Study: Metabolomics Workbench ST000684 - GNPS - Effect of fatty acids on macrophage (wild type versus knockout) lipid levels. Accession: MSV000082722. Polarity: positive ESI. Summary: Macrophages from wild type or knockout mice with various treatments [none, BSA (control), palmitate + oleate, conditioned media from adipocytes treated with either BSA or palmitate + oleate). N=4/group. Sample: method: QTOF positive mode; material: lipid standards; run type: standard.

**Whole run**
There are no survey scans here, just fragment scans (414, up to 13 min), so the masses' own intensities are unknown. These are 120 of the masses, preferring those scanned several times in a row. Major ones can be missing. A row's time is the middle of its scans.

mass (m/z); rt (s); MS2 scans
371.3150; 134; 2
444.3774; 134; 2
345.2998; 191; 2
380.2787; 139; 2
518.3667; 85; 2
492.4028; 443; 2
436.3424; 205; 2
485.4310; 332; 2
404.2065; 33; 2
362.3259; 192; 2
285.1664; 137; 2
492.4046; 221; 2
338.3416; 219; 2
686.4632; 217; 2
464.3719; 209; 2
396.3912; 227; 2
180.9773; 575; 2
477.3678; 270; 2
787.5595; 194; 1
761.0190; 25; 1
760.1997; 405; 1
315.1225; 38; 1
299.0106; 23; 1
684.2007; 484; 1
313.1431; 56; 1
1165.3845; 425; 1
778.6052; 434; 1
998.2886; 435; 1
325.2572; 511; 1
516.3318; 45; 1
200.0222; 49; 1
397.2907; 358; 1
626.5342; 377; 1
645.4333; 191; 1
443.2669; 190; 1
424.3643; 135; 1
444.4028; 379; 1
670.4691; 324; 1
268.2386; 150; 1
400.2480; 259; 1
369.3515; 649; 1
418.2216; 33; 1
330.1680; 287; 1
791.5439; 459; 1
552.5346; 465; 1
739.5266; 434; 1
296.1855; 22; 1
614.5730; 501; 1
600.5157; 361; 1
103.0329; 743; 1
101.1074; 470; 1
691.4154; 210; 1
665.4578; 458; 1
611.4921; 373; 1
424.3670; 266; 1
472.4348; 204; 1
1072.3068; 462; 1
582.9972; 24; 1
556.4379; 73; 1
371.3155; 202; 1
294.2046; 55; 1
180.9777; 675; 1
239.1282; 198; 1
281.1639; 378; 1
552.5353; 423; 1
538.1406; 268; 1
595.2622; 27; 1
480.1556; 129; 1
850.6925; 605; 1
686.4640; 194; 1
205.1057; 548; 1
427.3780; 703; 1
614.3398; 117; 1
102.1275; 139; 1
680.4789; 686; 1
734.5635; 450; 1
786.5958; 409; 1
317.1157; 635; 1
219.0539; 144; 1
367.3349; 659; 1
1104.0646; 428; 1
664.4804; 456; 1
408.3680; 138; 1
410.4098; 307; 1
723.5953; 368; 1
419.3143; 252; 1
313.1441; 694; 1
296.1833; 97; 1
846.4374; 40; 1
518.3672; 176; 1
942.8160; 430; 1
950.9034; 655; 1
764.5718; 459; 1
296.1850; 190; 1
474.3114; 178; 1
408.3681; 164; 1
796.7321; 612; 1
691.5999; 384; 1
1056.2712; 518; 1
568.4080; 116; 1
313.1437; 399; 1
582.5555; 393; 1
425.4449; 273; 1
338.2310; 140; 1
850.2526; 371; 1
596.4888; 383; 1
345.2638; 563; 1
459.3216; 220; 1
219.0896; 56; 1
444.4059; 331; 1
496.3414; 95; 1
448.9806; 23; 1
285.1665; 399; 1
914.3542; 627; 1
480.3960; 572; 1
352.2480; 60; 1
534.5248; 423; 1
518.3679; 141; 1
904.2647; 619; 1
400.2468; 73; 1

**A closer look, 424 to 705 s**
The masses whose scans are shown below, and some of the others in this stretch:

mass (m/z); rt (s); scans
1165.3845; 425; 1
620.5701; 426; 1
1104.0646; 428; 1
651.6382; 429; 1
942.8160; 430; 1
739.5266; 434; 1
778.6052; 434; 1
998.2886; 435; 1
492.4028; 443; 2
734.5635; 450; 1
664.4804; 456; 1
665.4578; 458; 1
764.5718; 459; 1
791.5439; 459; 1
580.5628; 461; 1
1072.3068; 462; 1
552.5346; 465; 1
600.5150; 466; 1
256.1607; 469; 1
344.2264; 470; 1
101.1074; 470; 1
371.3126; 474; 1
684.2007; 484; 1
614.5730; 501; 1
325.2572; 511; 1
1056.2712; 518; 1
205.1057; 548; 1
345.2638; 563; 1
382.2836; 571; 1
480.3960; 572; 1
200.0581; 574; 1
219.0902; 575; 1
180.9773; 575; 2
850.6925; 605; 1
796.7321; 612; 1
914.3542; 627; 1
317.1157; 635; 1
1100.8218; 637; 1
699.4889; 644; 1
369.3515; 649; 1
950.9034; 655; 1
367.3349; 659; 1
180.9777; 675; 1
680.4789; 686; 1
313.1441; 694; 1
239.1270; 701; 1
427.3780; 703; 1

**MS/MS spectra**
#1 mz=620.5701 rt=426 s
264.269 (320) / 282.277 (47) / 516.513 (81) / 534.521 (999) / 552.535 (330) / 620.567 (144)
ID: Formula candidates: C36H79NO4P+, score 0.16; C38H74N3O3+, score 0.08.

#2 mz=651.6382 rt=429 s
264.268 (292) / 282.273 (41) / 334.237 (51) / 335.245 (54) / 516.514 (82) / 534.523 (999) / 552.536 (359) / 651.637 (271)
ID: Lipid Cer 41:2;O2 (C41H79NO3, [M+NH4]+); chains and positions are not fixed.
Assigned peaks: 651.637 C41H83N2O3+ precursor; 552.536 C35H70NO3+; 534.523 C35H68NO2+; 264.268 C18H34N+

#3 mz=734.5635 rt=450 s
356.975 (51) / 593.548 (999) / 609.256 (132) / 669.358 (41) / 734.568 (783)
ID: Ion formula C40H81NO8P+; adduct and structure open. Class: Glycerophospholipids.
Assigned peaks: 734.568 C40H81NO8P+ precursor; 593.548 C38H73O4+

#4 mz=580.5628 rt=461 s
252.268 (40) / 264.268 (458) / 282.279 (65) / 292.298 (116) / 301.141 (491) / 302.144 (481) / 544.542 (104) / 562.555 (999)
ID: The fragments point to ceramide: Cer 18:1;O2/19:0, C37H73NO3, [M+H]+.
Assigned peaks: 562.555 C37H72NO2+; 544.542 C37H70NO+; 292.298 C20H38N+; 282.279 C18H36NO+; 264.268 C18H34N+; 252.268 C17H34N+

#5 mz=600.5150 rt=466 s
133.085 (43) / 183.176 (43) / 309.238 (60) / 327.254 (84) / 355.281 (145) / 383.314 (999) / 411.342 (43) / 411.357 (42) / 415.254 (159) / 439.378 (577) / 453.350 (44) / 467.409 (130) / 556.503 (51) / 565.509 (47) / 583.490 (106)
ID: Tentative composition C35H70NO6+.
Assigned peaks: 583.490 C35H67O6+; 467.409 C29H55O4+; 439.378 C27H51O4+; 383.314 C23H43O4+; 355.281 C21H39O4+; 327.254 C19H35O4+

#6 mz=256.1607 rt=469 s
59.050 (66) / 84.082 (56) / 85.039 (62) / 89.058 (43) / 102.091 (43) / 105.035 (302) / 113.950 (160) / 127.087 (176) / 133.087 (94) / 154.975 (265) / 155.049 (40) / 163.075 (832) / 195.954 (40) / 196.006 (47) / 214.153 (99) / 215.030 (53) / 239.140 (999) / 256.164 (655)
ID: Unassigned.

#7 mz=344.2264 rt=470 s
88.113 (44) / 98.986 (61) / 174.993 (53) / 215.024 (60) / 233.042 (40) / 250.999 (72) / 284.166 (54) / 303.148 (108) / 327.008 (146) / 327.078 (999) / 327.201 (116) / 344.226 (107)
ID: Tentative composition C14H34NO8+. The call may need more than this one scan. Some main peaks are unassigned, so the spectrum may be mixed.

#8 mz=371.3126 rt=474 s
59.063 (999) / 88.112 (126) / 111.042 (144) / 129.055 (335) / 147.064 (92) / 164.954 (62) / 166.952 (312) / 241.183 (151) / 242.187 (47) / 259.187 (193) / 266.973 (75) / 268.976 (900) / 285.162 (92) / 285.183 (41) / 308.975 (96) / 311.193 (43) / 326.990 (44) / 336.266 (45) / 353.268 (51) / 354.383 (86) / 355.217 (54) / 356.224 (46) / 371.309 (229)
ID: Tentative composition C22H43O4+. The call may need more than this one scan.

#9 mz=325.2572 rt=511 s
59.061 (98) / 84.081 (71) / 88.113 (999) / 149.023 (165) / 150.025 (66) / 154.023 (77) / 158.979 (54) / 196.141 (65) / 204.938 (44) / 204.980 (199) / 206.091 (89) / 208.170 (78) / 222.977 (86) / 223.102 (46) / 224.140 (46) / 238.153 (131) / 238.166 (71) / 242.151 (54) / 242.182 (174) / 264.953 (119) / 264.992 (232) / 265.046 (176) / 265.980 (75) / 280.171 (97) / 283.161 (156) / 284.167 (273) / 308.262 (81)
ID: Fragments with one fitting formula: 88.113 C5H14N+, 84.081 C5H10N+, 59.061 C2H7N2+.

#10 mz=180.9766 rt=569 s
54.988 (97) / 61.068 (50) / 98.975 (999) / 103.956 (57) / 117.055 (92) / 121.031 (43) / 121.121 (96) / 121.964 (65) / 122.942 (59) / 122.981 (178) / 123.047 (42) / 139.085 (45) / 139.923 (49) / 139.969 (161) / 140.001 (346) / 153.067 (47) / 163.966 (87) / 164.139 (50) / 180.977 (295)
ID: Likely inorganic or metal-containing ion.

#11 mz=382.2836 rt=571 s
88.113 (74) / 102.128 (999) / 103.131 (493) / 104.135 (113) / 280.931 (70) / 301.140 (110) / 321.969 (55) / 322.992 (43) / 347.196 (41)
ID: Fragments with one fitting formula: 102.128 C6H16N+, 88.113 C5H14N+.

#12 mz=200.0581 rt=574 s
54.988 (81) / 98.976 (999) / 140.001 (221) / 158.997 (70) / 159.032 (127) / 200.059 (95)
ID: Probably not a sample metabolite as such: calcium adduct ion, CaC7H14NO3+.

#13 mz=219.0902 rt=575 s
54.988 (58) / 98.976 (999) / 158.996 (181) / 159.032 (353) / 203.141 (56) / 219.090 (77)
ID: Likely metal adduct ion.

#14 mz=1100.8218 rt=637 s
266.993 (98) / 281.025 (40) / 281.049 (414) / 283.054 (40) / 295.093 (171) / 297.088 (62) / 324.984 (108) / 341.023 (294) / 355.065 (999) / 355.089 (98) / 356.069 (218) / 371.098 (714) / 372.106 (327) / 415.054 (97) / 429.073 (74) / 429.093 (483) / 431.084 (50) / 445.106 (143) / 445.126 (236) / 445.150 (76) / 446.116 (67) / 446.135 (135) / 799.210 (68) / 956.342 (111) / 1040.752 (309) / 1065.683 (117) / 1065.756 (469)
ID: Likely siloxane background ion.

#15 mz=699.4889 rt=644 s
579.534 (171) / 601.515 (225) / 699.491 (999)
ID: Mass differences fit H3PO4 to 601.515. Formula candidates: C39H73O6P2+, score 0.08.

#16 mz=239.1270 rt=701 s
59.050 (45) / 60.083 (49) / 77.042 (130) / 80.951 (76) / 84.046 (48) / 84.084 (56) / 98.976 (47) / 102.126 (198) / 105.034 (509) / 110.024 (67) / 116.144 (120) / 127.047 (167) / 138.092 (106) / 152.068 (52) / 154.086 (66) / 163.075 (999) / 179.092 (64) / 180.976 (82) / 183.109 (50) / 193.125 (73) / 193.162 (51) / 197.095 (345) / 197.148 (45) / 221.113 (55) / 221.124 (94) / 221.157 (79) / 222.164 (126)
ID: Likely formula C13H18O4 ([M+H]+, ion C13H19O4+).
Structure candidates for C13H18O4 [M+H]+, most likely first: 1-(2-hydroxypropoxy)propan-2-yl benzoate, CC(O)COCC(C)OC(=O)c1ccccc1: 14%; something else: 86%
Assigned peaks: 163.075 C10H11O2+; 105.034 C7H5O+; 59.050 C3H7O+

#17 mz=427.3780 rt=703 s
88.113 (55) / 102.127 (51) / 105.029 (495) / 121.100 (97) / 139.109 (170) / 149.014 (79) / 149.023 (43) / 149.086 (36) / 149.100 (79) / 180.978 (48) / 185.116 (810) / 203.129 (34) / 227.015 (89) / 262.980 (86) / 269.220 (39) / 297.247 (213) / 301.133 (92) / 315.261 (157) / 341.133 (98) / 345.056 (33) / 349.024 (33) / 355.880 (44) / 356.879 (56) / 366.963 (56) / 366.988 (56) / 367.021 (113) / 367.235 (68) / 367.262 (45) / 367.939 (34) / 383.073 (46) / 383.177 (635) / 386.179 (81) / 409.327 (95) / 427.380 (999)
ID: Tentative composition C26H51O4+.

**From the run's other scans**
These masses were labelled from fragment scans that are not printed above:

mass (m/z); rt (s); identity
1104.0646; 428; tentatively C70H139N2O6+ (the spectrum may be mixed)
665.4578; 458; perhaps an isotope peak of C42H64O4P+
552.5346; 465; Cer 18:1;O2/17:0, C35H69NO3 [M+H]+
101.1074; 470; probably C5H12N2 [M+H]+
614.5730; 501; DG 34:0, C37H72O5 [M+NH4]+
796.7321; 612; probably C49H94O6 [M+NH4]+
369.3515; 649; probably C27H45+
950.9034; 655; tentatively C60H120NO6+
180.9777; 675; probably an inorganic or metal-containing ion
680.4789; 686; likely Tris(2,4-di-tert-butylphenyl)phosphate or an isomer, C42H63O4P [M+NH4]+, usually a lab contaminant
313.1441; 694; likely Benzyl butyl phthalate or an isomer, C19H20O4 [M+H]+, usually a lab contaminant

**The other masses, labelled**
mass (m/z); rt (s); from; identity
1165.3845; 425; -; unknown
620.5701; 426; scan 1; unknown
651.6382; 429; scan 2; Cer 41:2;O2, C41H79NO3 [M+NH4]+
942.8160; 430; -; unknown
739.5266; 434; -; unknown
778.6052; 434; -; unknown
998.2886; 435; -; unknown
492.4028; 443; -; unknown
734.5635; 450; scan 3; C40H81NO8P+
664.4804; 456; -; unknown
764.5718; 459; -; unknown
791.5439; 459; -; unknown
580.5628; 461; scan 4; Cer 18:1;O2/19:0, C37H73NO3 [M+H]+
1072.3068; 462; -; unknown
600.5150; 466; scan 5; tentatively C35H70NO6+
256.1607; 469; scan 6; unknown
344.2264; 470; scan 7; tentatively C14H34NO8+ (the spectrum may be mixed)
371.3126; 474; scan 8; tentatively C22H43O4+
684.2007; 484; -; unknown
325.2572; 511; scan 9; unknown
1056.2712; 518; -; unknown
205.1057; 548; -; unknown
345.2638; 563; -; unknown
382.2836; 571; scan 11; unknown
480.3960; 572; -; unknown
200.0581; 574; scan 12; probably a calcium adduct ion
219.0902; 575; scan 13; probably a metal adduct ion
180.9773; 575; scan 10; probably an inorganic or metal-containing ion
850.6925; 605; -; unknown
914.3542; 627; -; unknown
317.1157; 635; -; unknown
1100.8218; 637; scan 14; probably a siloxane background ion
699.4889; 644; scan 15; unknown
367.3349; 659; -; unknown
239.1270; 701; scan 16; probably C13H18O4 [M+H]+
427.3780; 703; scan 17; tentatively C26H51O4+